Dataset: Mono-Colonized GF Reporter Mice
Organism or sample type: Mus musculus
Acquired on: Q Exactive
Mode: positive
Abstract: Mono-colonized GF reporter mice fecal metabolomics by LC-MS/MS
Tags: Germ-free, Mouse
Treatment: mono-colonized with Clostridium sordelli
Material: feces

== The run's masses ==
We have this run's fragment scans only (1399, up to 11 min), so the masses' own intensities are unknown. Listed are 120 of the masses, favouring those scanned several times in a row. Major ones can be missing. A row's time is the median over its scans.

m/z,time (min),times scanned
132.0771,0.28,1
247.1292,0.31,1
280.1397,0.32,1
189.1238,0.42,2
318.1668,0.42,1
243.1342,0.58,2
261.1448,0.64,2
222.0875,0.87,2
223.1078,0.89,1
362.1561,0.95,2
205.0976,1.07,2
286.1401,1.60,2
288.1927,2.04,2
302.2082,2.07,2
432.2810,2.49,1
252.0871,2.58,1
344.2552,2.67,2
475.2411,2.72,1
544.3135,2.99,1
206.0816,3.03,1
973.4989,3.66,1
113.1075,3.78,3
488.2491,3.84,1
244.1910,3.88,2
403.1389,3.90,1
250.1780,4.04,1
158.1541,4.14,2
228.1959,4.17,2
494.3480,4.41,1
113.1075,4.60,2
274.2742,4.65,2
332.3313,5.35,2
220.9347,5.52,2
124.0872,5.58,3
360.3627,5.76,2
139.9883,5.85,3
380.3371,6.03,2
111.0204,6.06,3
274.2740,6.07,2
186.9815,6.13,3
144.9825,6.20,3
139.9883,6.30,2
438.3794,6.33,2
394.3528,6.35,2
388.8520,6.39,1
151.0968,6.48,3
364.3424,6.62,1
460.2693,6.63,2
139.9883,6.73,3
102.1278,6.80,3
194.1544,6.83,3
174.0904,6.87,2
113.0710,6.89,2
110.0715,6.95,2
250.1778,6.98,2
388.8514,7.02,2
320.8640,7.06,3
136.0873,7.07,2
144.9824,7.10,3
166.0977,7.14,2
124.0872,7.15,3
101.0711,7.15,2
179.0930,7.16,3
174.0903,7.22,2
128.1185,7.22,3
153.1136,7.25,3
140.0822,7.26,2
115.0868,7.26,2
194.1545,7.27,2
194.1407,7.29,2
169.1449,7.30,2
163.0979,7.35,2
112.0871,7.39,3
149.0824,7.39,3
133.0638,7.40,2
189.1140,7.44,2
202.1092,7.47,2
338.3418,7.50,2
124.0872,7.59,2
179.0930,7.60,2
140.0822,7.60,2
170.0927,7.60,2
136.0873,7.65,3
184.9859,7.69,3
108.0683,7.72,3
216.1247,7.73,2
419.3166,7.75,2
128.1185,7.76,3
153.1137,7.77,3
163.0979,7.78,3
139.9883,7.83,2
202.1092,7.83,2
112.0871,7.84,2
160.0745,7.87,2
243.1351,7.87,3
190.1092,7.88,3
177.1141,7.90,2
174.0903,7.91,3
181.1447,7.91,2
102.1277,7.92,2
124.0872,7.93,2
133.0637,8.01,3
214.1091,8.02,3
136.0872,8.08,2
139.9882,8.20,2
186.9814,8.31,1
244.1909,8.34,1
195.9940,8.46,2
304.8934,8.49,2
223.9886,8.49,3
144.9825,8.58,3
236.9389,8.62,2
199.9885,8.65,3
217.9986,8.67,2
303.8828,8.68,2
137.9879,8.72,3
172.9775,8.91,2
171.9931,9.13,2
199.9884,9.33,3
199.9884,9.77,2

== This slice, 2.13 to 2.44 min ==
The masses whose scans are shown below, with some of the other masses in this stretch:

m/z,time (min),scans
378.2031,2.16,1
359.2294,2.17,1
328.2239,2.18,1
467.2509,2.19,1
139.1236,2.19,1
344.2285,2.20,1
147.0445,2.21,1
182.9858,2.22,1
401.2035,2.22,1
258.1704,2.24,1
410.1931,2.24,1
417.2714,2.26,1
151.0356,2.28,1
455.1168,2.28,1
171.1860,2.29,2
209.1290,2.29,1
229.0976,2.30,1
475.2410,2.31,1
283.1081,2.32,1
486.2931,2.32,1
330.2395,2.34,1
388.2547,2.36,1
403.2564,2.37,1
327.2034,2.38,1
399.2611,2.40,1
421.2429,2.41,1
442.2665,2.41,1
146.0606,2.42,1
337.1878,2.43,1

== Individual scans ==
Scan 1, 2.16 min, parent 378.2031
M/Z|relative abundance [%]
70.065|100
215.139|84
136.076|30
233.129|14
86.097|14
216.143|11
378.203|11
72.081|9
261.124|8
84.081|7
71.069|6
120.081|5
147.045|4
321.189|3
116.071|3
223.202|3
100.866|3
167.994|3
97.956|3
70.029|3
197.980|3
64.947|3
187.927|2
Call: Tentatively Tyr-Pro-Val, CC(C)C(NC(=O)C1CCCN1C(=O)C(N)Cc1ccc(O)cc1)C(=O)O or a related isomer (C19H27N3O5, [M+H]+).
Peaks: m/z 70.065 C4H8N+ | m/z 72.081 C4H10N+ | m/z 84.081 C5H10N+ | m/z 86.097 C5H12N+ | m/z 120.081 C8H10N+ | m/z 136.076 C8H10NO+ | m/z 147.045 C9H7O2+ | m/z 215.139 C10H19N2O3+ | m/z 233.129 C13H17N2O2+ | m/z 261.124 C14H17N2O3+ | m/z 378.203 precursor

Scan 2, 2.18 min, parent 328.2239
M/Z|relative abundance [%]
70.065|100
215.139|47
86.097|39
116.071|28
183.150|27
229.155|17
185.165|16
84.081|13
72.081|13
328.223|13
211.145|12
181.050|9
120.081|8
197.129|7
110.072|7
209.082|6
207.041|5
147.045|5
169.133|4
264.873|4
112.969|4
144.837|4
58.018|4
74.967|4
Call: Likely formula C16H29N3O4 ([M+H]+, ion C16H30N3O4+).
Candidates for C16H29N3O4 [M+H]+, with the chance of each: Ile-Pro-Val, CCC(C)C(N)C(=O)N1CCCC1C(=O)NC(C(=O)O)C(C)C: 0.28 | Leu-Pro-Val, CC(C)CC(N)C(=O)N1CCCC1C(=O)NC(C(=O)O)C(C)C: 0.10 | CCC(C)C(NC(=O)C1CCCN1C(=O)C(N)C(C)C)C(=O)O: 0.03 | something else: 0.59
Peaks: m/z 70.065 C4H8N+ | m/z 72.081 C4H10N+ | m/z 84.081 C5H10N+ | m/z 86.097 C5H12N+ | m/z 110.072 C5H8N3+ | m/z 116.071 C5H10NO2+ | m/z 120.081 C8H10N+ | m/z 147.045 C9H7O2+ | m/z 169.133 C9H17N2O+ | m/z 183.150 C10H19N2O+ | m/z 185.165 C10H21N2O+ | m/z 197.129 C10H17N2O2+ | m/z 211.145 C11H19N2O2+ | m/z 215.139 C10H19N2O3+ | m/z 229.155 C11H21N2O3+ | m/z 328.223 precursor

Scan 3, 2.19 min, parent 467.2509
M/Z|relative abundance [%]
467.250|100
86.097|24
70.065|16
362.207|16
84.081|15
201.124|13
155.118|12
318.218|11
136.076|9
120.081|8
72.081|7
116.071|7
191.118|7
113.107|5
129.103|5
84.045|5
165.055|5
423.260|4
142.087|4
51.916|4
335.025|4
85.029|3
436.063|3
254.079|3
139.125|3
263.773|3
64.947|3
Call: Best ion formula, uncertain: C22H35N4O7+. This scan alone may not settle the call.
Peaks: m/z 70.065 C4H8N+ | m/z 72.081 C4H10N+ | m/z 84.045 C4H6NO+ | m/z 84.081 C5H10N+ | m/z 85.029 C4H5O2+ | m/z 86.097 C5H12N+ | m/z 113.107 C6H13N2+ | m/z 116.071 C5H10NO2+ | m/z 120.081 C8H10N+ | m/z 129.103 C6H13N2O+ | m/z 136.076 C8H10NO+ | m/z 142.087 C7H12NO2+ | m/z 155.118 C8H15N2O+ | m/z 165.055 C9H9O3+ | m/z 191.118 C11H15N2O+ | m/z 201.124 C9H17N2O3+ | m/z 318.218 C18H28N3O2+ | m/z 362.207 C19H28N3O4+ | m/z 423.260 C21H35N4O5+ | m/z 467.250 precursor

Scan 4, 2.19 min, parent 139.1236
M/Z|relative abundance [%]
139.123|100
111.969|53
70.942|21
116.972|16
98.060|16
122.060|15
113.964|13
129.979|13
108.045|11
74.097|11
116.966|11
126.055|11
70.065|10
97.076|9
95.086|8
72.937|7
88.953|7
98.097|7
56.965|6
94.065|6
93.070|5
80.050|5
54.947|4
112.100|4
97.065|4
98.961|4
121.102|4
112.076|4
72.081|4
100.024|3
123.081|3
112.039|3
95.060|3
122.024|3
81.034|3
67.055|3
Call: Best ion formula, uncertain: C8H15N2+. The call may need more than this one scan. Much of the strong signal is not assigned to this ion.

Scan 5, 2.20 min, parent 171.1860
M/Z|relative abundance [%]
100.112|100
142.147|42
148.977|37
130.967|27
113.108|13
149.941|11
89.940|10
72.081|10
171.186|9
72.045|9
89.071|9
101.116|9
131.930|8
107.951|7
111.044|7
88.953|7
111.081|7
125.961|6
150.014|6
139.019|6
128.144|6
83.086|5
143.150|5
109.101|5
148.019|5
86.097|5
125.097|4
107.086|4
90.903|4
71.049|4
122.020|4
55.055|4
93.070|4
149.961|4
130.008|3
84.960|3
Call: Likely formula C10H22N2 ([M+H]+, ion C10H23N2+).
Candidates for C10H22N2 [M+H]+, with the chance of each: N,N,N',N'-tetraethylethene-1,2-diamine, CCN(C=CN(CC)CC)CC: 0.17 | something else: 0.83
Peaks: m/z 72.081 C4H10N+ | m/z 83.086 C6H11+ | m/z 86.097 C5H12N+ | m/z 100.112 C6H14N+ | m/z 113.108 C6H13N2+ | m/z 128.144 C8H18N+ | m/z 171.186 precursor

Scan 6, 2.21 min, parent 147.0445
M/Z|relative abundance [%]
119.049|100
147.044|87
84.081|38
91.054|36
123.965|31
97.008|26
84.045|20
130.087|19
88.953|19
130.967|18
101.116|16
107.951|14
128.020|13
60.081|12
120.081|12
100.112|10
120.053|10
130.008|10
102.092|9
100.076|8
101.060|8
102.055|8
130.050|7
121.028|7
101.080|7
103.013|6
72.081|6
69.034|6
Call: Mass differences fit CO to 119.049. Low-mass fragments fit 91.054 C7H7+, 84.081 C5H10N+, 84.045 C4H6NO+, 72.081 C4H10N+, 69.034 C4H5O+.

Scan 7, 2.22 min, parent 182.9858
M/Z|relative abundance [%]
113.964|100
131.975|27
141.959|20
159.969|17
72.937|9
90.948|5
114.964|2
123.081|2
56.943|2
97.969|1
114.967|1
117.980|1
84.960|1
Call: Reads as inorganic or metal-containing ion.

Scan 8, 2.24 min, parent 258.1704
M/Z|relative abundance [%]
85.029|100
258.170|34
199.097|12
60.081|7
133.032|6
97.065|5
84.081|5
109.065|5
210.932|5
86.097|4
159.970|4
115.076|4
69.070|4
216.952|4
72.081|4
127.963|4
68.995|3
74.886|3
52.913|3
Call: acylcarnitine; CAR 6:1; C13H23NO4; [M+H]+. The chain is known only by its carbons and double bonds.
Peaks: m/z 60.081 C3H10N+ | m/z 69.070 C5H9+ | m/z 84.081 C5H10N+ | m/z 85.029 C4H5O2+ | m/z 86.097 C5H12N+ | m/z 97.065 C6H9O+ | m/z 109.065 C7H9O+ | m/z 115.076 C6H11O2+ | m/z 199.097 C10H15O4+ | m/z 258.170 precursor

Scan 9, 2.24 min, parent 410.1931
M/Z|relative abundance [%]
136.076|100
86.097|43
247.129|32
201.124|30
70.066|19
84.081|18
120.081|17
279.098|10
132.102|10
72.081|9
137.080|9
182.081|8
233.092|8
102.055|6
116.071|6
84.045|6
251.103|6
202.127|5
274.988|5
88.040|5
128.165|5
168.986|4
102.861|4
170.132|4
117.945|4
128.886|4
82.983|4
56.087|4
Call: Tentatively Tyr-Asp-Leu, CC(C)CC(NC(=O)C(CC(=O)O)NC(=O)C(N)Cc1ccc(O)cc1)C(=O)O or a related isomer (C19H27N3O7, [M+H]+).
Candidates for C19H27N3O7 [M+H]+, with the chance of each: Tyr-Asp-Leu, CC(C)CC(NC(=O)C(CC(=O)O)NC(=O)C(N)Cc1ccc(O)cc1)C(=O)O: 0.06 | Tyr-Asp-Ile, CCC(C)C(NC(=O)C(CC(=O)O)NC(=O)C(N)Cc1ccc(O)cc1)C(=O)O: 0.04 | something else: 0.90
Peaks: m/z 70.066 C4H8N+ | m/z 72.081 C4H10N+ | m/z 84.045 C4H6NO+ | m/z 84.081 C5H10N+ | m/z 86.097 C5H12N+ | m/z 88.040 C3H6NO2+ | m/z 102.055 C4H8NO2+ | m/z 116.071 C5H10NO2+ | m/z 120.081 C8H10N+ | m/z 132.102 C6H14NO2+ | m/z 136.076 C8H10NO+ | m/z 182.081 C9H12NO3+ | m/z 201.124 C9H17N2O3+ | m/z 233.092 C12H13N2O3+ | m/z 247.129 C10H19N2O5+ | m/z 251.103 C12H15N2O4+ | m/z 279.098 C13H15N2O5+

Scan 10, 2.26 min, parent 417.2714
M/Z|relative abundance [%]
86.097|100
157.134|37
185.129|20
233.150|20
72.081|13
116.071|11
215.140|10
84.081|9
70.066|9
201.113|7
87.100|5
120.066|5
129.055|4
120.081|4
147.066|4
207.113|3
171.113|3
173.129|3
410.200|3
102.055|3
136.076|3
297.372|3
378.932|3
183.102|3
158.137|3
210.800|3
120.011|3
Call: Likely formula C19H36N4O6 ([M+H]+, ion C19H37N4O6+). Class: Polypeptides.
Peaks: m/z 70.066 C4H8N+ | m/z 72.081 C4H10N+ | m/z 84.081 C5H10N+ | m/z 86.097 C5H12N+ | m/z 116.071 C5H10NO2+ | m/z 120.066 C4H10NO3+ | m/z 120.081 C8H10N+ | m/z 129.055 C6H9O3+ | m/z 157.134 C8H17N2O+ | m/z 185.129 C9H17N2O2+ | m/z 215.140 C10H19N2O3+ | m/z 233.150 C10H21N2O4+

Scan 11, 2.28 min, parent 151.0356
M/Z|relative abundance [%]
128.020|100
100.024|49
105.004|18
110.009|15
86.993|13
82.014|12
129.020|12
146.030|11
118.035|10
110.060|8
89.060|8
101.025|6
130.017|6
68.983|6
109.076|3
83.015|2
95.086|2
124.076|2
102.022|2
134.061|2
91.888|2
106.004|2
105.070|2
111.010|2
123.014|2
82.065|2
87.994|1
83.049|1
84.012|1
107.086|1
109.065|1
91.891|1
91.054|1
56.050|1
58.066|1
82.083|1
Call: Probably not a sample metabolite as such: magnesium adduct ion, MgC5H7N2O2+.

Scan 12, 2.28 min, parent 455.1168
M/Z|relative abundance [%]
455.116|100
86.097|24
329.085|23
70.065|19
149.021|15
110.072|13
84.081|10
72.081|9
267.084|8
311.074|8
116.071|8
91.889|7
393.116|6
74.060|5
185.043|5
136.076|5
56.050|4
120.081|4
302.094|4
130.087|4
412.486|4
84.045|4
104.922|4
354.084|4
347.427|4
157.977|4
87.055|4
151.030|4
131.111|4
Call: Low-mass fragments fit 130.087 C6H12NO2+, 120.081 C8H10N+, 116.071 C5H10NO2+, 87.055 C3H7N2O+, 86.097 C5H12N+, 84.081 C5H10N+, 84.045 C4H6NO+, 74.060 C3H8NO+, 72.081 C4H10N+, 70.065 C4H8N+, 56.050 C3H6N+.

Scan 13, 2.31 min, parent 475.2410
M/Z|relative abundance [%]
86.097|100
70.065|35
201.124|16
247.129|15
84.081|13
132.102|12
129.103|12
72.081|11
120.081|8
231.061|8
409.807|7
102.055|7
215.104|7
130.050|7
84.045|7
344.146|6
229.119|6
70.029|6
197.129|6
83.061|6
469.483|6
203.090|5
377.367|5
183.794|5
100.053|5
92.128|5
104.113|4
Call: Likely formula C20H34N4O9 ([M+H]+, ion C20H35N4O9+). Class: Polypeptides.
Peaks: m/z 70.029 C3H4NO+ | m/z 70.065 C4H8N+ | m/z 72.081 C4H10N+ | m/z 83.061 C4H7N2+ | m/z 84.045 C4H6NO+ | m/z 84.081 C5H10N+ | m/z 86.097 C5H12N+ | m/z 102.055 C4H8NO2+ | m/z 120.081 C8H10N+ | m/z 129.103 C6H13N2O+ | m/z 130.050 C5H8NO3+ | m/z 132.102 C6H14NO2+ | m/z 197.129 C10H17N2O2+ | m/z 201.124 C9H17N2O3+ | m/z 215.104 C9H15N2O4+ | m/z 229.119 C10H17N2O4+ | m/z 231.061 C8H11N2O6+ | m/z 247.129 C10H19N2O5+ | m/z 344.146 C14H22N3O7+

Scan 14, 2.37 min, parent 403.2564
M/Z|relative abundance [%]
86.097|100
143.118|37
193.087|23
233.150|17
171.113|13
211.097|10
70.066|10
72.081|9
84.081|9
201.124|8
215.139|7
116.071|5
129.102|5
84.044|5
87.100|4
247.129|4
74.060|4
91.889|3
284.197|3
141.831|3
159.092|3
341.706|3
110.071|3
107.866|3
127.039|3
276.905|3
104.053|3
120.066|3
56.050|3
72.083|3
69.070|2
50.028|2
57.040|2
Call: Likely formula C18H34N4O6 ([M+H]+, ion C18H35N4O6+). Class: Polypeptides.
Peaks: m/z 70.066 C4H8N+ | m/z 72.081 C4H10N+ | m/z 84.044 C4H6NO+ | m/z 84.081 C5H10N+ | m/z 86.097 C5H12N+ | m/z 116.071 C5H10NO2+ | m/z 129.102 C6H13N2O+ | m/z 143.118 C7H15N2O+ | m/z 171.113 C8H15N2O2+ | m/z 193.087 C11H13O3+ | m/z 201.124 C9H17N2O3+ | m/z 215.139 C10H19N2O3+ | m/z 233.150 C10H21N2O4+

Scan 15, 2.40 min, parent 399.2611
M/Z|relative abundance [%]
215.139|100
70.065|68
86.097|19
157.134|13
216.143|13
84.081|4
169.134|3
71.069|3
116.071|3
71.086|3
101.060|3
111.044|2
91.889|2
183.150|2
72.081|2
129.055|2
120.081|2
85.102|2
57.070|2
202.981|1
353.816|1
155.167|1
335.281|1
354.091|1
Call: Likely formula C19H34N4O5 ([M+H]+, ion C19H35N4O5+). Class: Polypeptides.
Candidates for C19H34N4O5 [M+H]+, with the chance of each: CCC(C)C(NC(=O)C(C)N)C(=O)N1CCCC1C(=O)NC(C(=O)O)C(C)C (in silico): 0.13 | something else: 0.87
Peaks: m/z 70.065 C4H8N+ | m/z 86.097 C5H12N+ | m/z 157.134 C8H17N2O+ | m/z 215.139 C10H19N2O3+

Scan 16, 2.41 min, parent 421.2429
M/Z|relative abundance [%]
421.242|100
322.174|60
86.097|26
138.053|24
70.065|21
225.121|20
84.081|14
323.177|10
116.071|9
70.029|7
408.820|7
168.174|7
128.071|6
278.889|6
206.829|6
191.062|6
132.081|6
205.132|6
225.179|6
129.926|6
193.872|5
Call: Comes out with scan 15, and together they fit one molecule, C19H34N4O5, as [M+H]+ there and [M+Na]+ here. That would make the ion C19H34N4NaO5+.
Candidates for C19H34N4O5 [M+Na]+, with the chance of each: CCC(C)C(NC(=O)C(C)N)C(=O)N1CCCC1C(=O)NC(C(=O)O)C(C)C (in silico): 0.06 | CCC(C)C(N)C(=O)NC(C)C(=O)N1CCCC1C(=O)NC(C(=O)O)C(C)C (in silico): 0.05 | CC(C)CC(N)C(=O)NC(C)C(=O)N1CCCC1C(=O)NC(C(=O)O)C(C)C (in silico): 0.03 | something else: 0.86
Peaks: m/z 70.029 C3H4NO+ | m/z 70.065 C4H8N+ | m/z 84.081 C5H10N+ | m/z 86.097 C5H12N+ | m/z 116.071 C5H10NO2+ | m/z 128.071 C6H10NO2+ | m/z 132.081 C9H10N+ | m/z 138.053 C5H9NNaO2+ | m/z 168.174 C11H22N+ | m/z 205.132 C10H18N2NaO+ | m/z 225.121 C9H18N2NaO3+ | m/z 322.174 C14H25N3NaO4+ | m/z 421.242 precursor

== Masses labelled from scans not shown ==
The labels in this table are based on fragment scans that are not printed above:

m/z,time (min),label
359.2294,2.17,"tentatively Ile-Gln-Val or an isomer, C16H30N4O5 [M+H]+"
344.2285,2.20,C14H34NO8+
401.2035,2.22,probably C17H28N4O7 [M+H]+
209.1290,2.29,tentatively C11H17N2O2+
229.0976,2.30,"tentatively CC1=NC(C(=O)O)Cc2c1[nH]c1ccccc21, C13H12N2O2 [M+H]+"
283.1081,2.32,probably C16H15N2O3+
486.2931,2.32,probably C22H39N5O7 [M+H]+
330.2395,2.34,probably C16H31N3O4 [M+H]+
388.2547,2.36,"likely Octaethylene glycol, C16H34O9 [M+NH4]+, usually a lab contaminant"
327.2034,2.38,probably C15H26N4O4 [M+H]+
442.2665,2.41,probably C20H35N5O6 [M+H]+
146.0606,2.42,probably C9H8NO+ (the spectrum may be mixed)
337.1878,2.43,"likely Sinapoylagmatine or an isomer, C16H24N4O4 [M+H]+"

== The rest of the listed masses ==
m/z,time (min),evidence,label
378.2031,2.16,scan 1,"tentatively Tyr-Pro-Val or an isomer, C19H27N3O5 [M+H]+"
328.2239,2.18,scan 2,probably C16H29N3O4 [M+H]+
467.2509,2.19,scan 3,tentatively C22H35N4O7+
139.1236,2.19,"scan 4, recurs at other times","tentatively C8H15N2+ (the spectrum may be mixed) (perhaps background, or a peak's tail)"
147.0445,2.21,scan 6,no label
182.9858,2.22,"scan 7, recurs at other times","probably an inorganic or metal-containing ion (perhaps background, or a peak's tail)"
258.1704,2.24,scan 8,"CAR 6:1, C13H23NO4 [M+H]+"
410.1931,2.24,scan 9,"tentatively Tyr-Asp-Leu or an isomer, C19H27N3O7 [M+H]+"
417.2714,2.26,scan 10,probably C19H36N4O6 [M+H]+
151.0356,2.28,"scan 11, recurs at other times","probably a magnesium adduct ion (perhaps background, or a peak's tail)"
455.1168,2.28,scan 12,no label
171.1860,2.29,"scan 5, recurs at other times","probably C10H22N2 [M+H]+ (perhaps background, or a peak's tail)"
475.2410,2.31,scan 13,probably C20H34N4O9 [M+H]+
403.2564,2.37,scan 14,probably C18H34N4O6 [M+H]+
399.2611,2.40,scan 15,probably C19H34N4O5 [M+H]+
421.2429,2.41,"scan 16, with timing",probably [M+Na]+ of the molecule that gives 399.2611 (C19H34N4O5)

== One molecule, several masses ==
- At 2.40 min, 2 masses probably come from one molecule, C19H34N4O5: 399.2611 [M+H]+ and 421.2429 [M+Na]+.